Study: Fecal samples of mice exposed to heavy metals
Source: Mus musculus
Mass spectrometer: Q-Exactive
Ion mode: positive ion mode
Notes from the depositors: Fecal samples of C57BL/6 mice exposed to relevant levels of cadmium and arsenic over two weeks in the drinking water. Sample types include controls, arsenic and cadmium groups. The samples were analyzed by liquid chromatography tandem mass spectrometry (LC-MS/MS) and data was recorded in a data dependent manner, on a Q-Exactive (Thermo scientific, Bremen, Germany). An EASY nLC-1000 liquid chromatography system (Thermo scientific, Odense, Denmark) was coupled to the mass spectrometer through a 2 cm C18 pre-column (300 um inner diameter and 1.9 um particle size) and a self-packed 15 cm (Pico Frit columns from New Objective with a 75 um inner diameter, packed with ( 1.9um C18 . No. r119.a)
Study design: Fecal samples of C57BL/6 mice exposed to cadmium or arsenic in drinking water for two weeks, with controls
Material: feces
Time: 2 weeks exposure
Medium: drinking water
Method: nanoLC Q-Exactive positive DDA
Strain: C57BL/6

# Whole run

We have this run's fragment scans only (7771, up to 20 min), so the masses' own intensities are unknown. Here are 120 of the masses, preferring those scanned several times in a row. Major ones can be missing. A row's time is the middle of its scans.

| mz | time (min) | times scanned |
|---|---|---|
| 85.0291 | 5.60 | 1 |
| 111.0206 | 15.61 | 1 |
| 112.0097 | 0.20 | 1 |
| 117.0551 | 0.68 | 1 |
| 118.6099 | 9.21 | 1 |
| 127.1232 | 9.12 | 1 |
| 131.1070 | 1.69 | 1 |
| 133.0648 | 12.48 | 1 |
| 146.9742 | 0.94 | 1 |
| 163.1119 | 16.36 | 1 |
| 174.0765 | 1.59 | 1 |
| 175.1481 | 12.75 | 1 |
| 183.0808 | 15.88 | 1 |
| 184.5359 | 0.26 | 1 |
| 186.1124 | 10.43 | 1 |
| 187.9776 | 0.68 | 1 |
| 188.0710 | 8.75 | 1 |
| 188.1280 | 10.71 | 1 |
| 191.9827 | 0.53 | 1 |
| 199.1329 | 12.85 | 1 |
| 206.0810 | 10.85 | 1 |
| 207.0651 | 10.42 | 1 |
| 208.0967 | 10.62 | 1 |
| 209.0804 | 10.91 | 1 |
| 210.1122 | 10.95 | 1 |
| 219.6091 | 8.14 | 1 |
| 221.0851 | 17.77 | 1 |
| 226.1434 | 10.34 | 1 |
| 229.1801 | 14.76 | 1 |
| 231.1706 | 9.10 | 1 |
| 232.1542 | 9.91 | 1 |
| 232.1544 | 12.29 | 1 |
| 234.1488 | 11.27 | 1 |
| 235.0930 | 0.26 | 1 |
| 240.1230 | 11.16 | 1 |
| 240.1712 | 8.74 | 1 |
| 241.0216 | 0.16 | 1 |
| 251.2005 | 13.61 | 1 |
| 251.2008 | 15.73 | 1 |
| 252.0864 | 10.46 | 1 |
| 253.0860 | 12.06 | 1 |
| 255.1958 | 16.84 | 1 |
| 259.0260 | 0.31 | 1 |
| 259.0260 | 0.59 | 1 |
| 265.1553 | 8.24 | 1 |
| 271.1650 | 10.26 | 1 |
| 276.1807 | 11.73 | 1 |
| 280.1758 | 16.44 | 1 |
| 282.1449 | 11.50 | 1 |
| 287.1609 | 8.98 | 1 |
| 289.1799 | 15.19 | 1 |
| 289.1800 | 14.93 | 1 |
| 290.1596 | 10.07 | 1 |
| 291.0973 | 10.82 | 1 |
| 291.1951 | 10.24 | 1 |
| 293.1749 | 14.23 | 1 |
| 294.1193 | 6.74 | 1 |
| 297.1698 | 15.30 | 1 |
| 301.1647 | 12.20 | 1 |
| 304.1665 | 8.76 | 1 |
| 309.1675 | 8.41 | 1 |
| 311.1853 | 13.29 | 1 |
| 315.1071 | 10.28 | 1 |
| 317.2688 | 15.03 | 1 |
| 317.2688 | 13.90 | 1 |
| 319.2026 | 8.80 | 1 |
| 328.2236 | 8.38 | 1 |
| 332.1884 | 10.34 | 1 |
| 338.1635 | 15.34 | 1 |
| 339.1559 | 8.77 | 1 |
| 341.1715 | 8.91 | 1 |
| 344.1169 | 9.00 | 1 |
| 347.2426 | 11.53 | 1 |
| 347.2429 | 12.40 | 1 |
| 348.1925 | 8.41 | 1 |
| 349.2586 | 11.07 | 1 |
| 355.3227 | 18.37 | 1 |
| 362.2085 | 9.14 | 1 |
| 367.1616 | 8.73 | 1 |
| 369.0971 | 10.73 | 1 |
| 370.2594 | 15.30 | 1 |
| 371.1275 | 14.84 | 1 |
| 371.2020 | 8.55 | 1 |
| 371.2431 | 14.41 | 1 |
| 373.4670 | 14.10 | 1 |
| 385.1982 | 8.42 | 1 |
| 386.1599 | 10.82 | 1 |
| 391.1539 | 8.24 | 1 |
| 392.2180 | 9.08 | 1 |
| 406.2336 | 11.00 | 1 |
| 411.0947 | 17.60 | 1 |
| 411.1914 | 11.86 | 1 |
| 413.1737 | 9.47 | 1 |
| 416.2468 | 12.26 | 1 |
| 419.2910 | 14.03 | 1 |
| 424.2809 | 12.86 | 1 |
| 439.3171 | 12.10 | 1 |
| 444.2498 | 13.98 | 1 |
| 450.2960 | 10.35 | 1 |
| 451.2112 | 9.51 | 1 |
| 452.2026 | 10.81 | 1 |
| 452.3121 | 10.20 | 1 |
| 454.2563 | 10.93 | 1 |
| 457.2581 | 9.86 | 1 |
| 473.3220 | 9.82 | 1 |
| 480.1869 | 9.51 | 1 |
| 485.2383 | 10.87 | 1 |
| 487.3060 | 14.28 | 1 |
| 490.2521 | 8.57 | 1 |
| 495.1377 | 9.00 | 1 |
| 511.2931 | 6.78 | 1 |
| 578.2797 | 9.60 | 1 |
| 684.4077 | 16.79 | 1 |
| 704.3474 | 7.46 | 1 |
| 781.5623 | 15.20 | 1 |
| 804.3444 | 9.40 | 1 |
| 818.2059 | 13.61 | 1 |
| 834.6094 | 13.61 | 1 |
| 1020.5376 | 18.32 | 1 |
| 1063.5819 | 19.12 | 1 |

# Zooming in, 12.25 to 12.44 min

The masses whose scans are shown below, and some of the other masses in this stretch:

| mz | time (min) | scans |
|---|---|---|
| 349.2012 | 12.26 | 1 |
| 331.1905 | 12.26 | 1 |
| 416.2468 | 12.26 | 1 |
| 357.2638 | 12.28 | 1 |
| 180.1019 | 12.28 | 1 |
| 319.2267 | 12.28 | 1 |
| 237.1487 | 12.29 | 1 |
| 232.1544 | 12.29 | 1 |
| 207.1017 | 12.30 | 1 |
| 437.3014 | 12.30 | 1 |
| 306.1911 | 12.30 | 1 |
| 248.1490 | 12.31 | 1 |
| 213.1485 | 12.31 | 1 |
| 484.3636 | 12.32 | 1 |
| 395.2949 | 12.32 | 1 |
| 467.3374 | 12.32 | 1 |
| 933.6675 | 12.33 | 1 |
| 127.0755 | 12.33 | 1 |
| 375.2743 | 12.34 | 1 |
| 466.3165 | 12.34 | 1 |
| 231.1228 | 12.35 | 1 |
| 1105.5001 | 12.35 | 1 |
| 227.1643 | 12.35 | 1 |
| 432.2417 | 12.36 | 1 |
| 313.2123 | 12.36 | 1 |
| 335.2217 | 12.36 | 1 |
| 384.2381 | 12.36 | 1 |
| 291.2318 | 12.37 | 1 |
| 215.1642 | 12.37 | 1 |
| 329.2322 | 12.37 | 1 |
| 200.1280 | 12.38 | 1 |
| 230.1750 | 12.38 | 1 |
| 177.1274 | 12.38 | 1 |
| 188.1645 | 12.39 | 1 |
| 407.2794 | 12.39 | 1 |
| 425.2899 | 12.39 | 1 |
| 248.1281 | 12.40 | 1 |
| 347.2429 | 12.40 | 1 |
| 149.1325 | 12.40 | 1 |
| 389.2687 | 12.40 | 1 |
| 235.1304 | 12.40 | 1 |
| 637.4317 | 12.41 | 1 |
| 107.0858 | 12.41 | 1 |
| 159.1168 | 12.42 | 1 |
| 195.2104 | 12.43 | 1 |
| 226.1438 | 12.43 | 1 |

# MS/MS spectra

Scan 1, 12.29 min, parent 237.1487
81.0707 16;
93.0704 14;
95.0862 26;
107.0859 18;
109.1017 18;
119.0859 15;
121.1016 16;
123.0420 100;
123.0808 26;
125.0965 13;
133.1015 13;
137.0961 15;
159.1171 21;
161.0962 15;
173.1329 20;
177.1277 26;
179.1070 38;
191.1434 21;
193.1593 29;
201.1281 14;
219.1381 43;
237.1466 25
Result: Mass differences fit H2O to 219.1381, CO2 to 193.1593, CH2O2 to 191.1434, C2H4O2 to 177.1277. Fragments: 219.1381 C14H19O2+, 193.1593 C13H21O+, 179.1070 C11H15O2+, 177.1277 C12H17O+, 123.0808 C8H11O+, 95.0862 C7H11+. The ion is C14H21O3+.
Structure candidates for C14H20O3 [M+H]+, most likely first:
- CC(=O)C=C(C)C12OOC(C=C1C)CC2(C)C (0.20)
- something else (0.80)

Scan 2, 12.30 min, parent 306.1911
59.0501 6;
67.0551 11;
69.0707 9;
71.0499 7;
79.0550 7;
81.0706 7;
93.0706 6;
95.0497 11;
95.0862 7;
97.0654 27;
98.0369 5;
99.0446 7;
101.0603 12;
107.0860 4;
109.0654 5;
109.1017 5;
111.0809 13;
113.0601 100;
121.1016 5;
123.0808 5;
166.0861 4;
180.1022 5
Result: Peaks explained: 113.0601 C6H9O2+, 97.0654 C6H9O+. Ion C14H28NO6+, likely [M+NH4]+ of C14H24O6; structure open.

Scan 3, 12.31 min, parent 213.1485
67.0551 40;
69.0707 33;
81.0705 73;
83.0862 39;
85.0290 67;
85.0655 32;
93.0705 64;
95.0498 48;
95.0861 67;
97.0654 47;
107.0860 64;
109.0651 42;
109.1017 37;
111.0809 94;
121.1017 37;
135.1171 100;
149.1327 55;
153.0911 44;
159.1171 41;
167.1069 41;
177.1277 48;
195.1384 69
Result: Mass differences fit H2O to 195.1384, 2 H2O to 177.1277, C2H6O to 167.1069, CH2O2 + H2O to 149.1327. Assigned product ions: 135.1171 C10H15+, 111.0809 C7H11O+. Ion C12H21O3+, likely [M+H]+ of C12H20O3; structure open.

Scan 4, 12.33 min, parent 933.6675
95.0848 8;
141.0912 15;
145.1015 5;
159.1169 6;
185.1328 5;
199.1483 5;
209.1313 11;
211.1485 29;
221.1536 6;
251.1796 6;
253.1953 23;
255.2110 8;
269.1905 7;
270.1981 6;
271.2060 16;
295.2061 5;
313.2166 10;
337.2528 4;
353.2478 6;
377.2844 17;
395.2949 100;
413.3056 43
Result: Ion formula probably C54H93O12+.

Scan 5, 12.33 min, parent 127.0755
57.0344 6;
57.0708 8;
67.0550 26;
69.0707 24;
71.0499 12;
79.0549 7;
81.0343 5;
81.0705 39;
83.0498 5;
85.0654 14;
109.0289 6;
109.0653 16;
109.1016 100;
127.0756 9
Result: Mass differences fit H2O to 109.0653, C2H2O to 85.0654, CH2O2 to 81.0705, C2H4O2 to 67.0550. Peaks explained: 81.0705 C6H9+, 69.0707 C5H9+, 67.0550 C5H7+. Ion C7H11O2+, likely [M+H]+ of C7H10O2; structure open.

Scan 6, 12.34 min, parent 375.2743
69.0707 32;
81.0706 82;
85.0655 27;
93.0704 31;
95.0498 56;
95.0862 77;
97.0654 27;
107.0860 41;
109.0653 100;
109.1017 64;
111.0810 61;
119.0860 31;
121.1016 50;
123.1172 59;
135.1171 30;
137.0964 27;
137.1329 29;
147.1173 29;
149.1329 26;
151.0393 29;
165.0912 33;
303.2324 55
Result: Ion C20H39O6+, likely [M+H]+ of C20H38O6; structure open.

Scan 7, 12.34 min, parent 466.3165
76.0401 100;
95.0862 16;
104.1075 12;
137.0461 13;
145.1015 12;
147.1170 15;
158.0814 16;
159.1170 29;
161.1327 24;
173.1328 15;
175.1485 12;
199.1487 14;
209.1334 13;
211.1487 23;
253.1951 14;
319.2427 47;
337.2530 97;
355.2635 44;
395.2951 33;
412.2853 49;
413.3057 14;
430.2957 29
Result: Mass differences fit 2 H2O to 430.2957, 3 H2O to 412.2853. [M+H]+ of C26H43NO6; best candidate, uncertain: glycohyocholic acid, CC(CCC(=O)NCC(=O)O)C1CCC2C3C(O)C(O)C4CC(O)CCC4(C)C3CCC12C. Class: Steroids and steroid derivatives.
Structure candidates for C26H43NO6 [M+H]+, most likely first:
- glycohyocholic acid, CC(CCC(=O)NCC(=O)O)C1CCC2C3C(O)C(O)C4CC(O)CCC4(C)C3CCC12C (0.67)
- something else (0.33)

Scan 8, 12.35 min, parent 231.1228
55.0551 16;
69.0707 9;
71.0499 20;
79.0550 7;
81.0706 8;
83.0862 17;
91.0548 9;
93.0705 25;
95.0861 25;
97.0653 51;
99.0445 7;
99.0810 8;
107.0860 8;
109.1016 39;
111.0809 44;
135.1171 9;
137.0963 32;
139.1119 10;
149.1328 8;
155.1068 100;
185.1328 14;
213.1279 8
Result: Assigned ions: 155.1068 C9H15O2+, 137.0963 C9H13O+, 111.0809 C7H11O+, 109.1016 C8H13+, 97.0653 C6H9O+, 93.0705 C7H9+. Ion formula probably C11H19O5+.

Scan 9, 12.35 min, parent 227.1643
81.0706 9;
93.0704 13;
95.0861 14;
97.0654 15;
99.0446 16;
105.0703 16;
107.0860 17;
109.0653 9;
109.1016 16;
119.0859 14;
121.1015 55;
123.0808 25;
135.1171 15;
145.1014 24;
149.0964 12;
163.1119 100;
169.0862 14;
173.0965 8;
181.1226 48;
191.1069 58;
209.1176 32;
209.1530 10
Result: Mass differences fit C2H6O to 181.1226. Peaks explained: 181.1226 C11H17O2+, 163.1119 C11H15O+, 145.1014 C11H13+, 123.0808 C8H11O+, 121.1015 C9H13+, 107.0860 C8H11+. Ion C13H23O3+, likely [M+H]+ of C13H22O3; structure open.

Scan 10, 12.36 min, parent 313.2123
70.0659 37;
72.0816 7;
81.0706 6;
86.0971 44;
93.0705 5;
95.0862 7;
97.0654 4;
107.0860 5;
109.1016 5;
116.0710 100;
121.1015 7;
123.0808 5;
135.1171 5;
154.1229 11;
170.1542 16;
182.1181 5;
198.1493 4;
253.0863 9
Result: Ion C16H29N2O4+, likely [M+H]+ of C16H28N2O4; structure open. Class: Carboxylic acids and derivatives.

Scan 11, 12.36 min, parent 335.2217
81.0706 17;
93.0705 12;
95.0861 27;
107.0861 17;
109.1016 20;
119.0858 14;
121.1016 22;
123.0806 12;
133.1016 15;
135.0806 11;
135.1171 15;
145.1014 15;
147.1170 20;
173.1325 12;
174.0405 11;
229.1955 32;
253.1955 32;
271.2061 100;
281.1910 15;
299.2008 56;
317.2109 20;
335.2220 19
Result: Peaks explained: 299.2008 C20H27O2+, 271.2061 C19H27O+, 253.1955 C19H25+. Ion C20H31O4+, likely [M+H]+ of C20H30O4; structure open.
Structure candidates for C20H30O4 [M+H]+, most likely first:
- C=CC1(C)CC(O)C2(CCC3C(C)(C(=O)O)CCCC3(C)C2=O)C1 (0.17)
- something else (0.83)

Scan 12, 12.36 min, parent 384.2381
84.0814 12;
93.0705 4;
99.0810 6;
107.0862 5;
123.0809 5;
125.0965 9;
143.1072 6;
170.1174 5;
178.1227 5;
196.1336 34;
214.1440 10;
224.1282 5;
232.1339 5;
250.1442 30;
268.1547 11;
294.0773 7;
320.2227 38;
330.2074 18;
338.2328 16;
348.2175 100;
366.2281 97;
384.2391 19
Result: Peaks explained: 366.2281 C20H32NO5+, 348.2175 C20H30NO4+. The ion is C20H34NO6+.

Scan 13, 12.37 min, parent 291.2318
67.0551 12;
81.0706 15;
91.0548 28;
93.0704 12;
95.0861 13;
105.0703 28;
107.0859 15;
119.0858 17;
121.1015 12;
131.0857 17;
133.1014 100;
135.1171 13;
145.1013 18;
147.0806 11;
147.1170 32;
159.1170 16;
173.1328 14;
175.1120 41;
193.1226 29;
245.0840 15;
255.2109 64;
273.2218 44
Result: Assigned product ions: 273.2218 C19H29O+, 255.2109 C19H27+, 193.1226 C12H17O2+, 175.1120 C12H15O+, 147.1170 C11H15+, 133.1014 C10H13+. Ion C19H31O2+, likely [M+H]+ of C19H30O2; structure open.
Structure candidates for C19H30O2 [M+H]+, most likely first:
- androst-5-en-3beta,17beta-diol, CC12CCC(O)CC1=CCC1C2CCC2(C)C(O)CCC12 (0.42)
- CC12CCC(O)CC1CCC1C2CCC23CC2(O)CCC13 (0.08)
- CC1CC2CC(=O)CCC2C2CCC3(C)C(O)CCC3C12 (0.07)
- Cetadiol, CC12CCC3C(CC=C4CC(O)CCC43C)C1CC(O)C2 (0.07)
- CC1(O)CCC2C3CCC4CC(=O)CCC4C3CCC21C (0.05)
- something else (0.31)

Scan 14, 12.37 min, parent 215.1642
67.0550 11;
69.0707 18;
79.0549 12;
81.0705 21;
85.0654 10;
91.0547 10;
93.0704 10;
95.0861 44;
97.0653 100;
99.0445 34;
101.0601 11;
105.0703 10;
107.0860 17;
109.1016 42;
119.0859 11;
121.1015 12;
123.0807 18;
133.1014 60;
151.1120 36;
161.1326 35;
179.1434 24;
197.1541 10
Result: Assigned ions: 161.1326 C12H17+, 133.1014 C10H13+, 109.1016 C8H13+, 99.0445 C5H7O2+, 97.0653 C6H9O+, 95.0861 C7H11+. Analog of 3-Hydroxydecanoic acid (CCCCCCCC(O)CC(=O)O); mass difference +26.0157, +C2H2. That gives C12H22O3 ([M+H]+). The link is tentative.

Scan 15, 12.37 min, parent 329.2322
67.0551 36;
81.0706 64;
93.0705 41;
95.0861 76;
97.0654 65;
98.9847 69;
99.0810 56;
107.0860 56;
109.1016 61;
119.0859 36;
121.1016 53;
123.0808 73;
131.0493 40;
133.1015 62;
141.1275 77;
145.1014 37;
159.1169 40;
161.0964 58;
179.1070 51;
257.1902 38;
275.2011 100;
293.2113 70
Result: Assigned ions: 293.2113 C18H29O3+, 275.2011 C18H27O2+, 141.1275 C9H17O+, 123.0808 C8H11O+, 97.0654 C6H9O+, 95.0861 C7H11+. The ion is C18H33O5+.

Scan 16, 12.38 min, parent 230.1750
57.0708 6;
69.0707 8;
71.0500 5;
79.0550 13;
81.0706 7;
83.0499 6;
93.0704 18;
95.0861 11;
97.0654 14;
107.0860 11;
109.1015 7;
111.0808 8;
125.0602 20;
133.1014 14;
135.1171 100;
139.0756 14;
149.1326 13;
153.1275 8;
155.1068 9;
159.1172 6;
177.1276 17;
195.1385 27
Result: Fragments: 195.1385 C12H19O2+, 135.1171 C10H15+, 125.0602 C7H9O2+. Ion C12H24NO3+, likely [M+NH4]+ of C12H20O3; structure open.
Structure candidates for C12H20O3 [M+NH4]+, most likely first:
- Dihydrojasmonic Acid, CCCCCC1C(=O)CCC1CC(=O)O (0.33)
- something else (0.67)

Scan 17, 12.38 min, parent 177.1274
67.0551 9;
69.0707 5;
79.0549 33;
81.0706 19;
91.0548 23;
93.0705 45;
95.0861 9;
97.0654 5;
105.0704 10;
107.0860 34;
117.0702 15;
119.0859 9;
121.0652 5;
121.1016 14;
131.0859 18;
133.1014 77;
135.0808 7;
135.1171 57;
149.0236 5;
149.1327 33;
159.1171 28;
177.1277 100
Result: Comes out with scan 16, and together they fit one molecule, C12H20O3, as [M+NH4]+ there and [M+H-2H2O]+ here. That would make the ion C12H17O+.

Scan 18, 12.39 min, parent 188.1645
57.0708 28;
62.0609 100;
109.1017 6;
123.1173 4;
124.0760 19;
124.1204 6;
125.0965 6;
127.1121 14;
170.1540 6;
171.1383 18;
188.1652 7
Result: Fragment formulas: 171.1383 C10H19O2+, 62.0609 C2H8NO+, 57.0708 C4H9+. Ion C10H22NO2+, likely [M+H]+ of C10H21NO2; structure open.
Structure candidates for C10H21NO2 [M+H]+, most likely first:
- NAE 8:0, CCCCCCCC(=O)NCCO (0.49)
- something else (0.51)

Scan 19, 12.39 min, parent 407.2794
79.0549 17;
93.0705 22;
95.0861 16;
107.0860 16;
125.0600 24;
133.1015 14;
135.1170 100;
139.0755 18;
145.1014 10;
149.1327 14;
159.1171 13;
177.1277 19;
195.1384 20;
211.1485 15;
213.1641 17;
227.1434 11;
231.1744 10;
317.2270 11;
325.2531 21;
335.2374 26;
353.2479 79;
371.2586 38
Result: Mass differences fit 2 H2O to 371.2586, 3 H2O to 353.2479. Fragment formulas: 371.2586 C24H35O3+, 353.2479 C24H33O2+, 335.2374 C24H31O+, 135.1170 C10H15+, 125.0600 C7H9O2+, 93.0705 C7H9+. Ion C24H39O5+, likely [M+H]+ of C24H38O5; structure open. Class: Steroids and steroid derivatives.
Structure candidates for C24H38O5 [M+H]+, most likely first:
- 7-Ketodeoxycholic acid, CC(CCC(=O)O)C1CCC2C3C(=O)CC4CC(O)CCC4(C)C3CC(O)C12C (0.14)
- 3alpha,9alpha-Dihydroxy-11-oxo-5beta-cholan-24-oic Acid, CC(CCC(=O)O)C1CCC2C3CCC4CC(O)CCC4(C)C3(O)C(=O)CC12C (0.12)
- CC(CCC(=O)O)C1CCC2C3C(=O)C(O)C4CC(O)CCC4(C)C3CCC12C (0.08)
- CC(CCC(=O)O)C1CCC2C(CC=O)C(C3(C)CCC(O)CC3=O)CCC12C (0.05)
- 3alpha,12beta-Dihydroxy-11-oxo-5beta-cholan-24-oic Acid, CC(CCC(=O)O)C1CCC2C3CCC4CC(O)CCC4(C)C3C(=O)C(O)C12C (0.05)
- something else (0.56)

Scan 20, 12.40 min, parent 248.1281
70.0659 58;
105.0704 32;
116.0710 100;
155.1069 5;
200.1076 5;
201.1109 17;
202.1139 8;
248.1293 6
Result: Assigned product ions: 116.0710 C5H10NO2+, 105.0704 C8H9+, 70.0659 C4H8N+. Level 3: C14H17NO3 | [M+H]+ | O=C(O)C1CCCN1C(=O)CCc1ccccc1 or isomer

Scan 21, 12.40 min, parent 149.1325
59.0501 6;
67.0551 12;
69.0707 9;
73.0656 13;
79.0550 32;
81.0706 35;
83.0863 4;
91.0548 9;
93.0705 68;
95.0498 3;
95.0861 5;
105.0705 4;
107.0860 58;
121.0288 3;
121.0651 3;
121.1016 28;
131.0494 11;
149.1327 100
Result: Assigned ions: 107.0860 C8H11+, 93.0705 C7H9+, 81.0706 C6H9+. The ion is C11H17+.

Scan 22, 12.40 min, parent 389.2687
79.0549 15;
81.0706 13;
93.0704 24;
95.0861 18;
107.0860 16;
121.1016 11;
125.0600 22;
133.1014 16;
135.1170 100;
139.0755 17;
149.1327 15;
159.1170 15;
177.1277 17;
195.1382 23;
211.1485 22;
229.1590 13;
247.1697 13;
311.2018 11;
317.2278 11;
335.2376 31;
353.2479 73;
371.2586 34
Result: Fragments: 371.2586 C24H35O3+, 353.2479 C24H33O2+, 135.1170 C10H15+. The ion is C24H37O4+.

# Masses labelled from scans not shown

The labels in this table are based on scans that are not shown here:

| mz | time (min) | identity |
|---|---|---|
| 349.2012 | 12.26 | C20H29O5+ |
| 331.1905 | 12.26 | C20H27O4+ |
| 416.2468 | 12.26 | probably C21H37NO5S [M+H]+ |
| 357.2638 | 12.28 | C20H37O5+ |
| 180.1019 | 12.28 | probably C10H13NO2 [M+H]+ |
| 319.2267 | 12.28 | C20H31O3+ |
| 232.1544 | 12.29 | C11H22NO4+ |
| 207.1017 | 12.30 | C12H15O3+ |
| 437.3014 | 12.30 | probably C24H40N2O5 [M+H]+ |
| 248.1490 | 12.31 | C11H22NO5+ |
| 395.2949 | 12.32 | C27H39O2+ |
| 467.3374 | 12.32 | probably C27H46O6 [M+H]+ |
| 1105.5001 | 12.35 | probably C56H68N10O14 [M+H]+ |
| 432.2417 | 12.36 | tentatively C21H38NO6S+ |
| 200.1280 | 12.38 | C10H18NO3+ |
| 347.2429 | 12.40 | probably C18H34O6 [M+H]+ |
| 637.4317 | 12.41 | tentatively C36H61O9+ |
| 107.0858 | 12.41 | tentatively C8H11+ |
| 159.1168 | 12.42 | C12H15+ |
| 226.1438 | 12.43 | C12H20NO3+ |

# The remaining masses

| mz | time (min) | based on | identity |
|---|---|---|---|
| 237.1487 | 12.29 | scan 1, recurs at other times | C14H21O3+ (perhaps background, or a peak's tail) |
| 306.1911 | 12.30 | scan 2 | probably C14H24O6 [M+NH4]+ |
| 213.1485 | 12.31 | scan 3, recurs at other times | probably C12H20O3 [M+H]+ (perhaps background, or a peak's tail) |
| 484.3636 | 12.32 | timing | probably [M+NH4]+ of the molecule that gives 467.3374 (C27H46O6) |
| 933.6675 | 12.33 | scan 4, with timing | probably [2M+H]+ of the molecule that gives 467.3374 (C27H46O6) |
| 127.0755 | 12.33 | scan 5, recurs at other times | probably C7H10O2 [M+H]+ (perhaps background, or a peak's tail) |
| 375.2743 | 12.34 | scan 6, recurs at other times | probably C20H38O6 [M+H]+ (perhaps background, or a peak's tail) |
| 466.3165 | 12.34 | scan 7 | tentatively glycohyocholic acid, C26H43NO6 [M+H]+ |
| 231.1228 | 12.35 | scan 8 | tentatively C11H19O5+ |
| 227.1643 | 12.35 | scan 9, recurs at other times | probably C13H22O3 [M+H]+ (perhaps background, or a peak's tail) |
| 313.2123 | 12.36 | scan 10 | probably C16H28N2O4 [M+H]+ |
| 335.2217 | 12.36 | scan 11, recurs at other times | probably C20H30O4 [M+H]+ (perhaps background, or a peak's tail) |
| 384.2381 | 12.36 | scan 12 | C20H34NO6+ |
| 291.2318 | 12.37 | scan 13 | probably C19H30O2 [M+H]+ |
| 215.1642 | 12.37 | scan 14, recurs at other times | probably C12H22O3 [M+H]+ (perhaps background, or a peak's tail) |
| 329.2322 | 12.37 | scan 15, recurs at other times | C18H33O5+ (perhaps background, or a peak's tail) |
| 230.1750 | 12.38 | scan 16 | probably C12H20O3 [M+NH4]+ |
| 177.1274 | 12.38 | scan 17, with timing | probably [M+H-2H2O]+ of the molecule that gives 230.1750 (C12H20O3) |
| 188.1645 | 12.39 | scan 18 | probably C10H21NO2 [M+H]+ |
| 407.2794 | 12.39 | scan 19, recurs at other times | probably C24H38O5 [M+H]+ (perhaps background, or a peak's tail) |
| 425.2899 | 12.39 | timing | probably [2M+H]+ of the molecule that gives 230.1750 (C12H20O3) |
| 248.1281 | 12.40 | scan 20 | tentatively O=C(O)C1CCCN1C(=O)CCc1ccccc1 or an isomer, C14H17NO3 [M+H]+ |
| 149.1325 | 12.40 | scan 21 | C11H17+ |
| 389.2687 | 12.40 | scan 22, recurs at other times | C24H37O4+ (perhaps background, or a peak's tail) |
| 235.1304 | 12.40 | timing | probably [M+Na]+ of the molecule that gives 230.1750 (C12H20O3) |
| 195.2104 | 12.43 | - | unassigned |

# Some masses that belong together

- At 12.32 min, 3 masses probably come from one molecule, C27H46O6: 467.3374 [M+H]+, 484.3636 [M+NH4]+ and 933.6675 [2M+H]+.
- At 12.38 min, 4 masses probably come from one molecule, C12H20O3: 230.1750 [M+NH4]+, 235.1304 [M+Na]+, 177.1274 [M+H-2H2O]+ and 425.2899 [2M+H]+.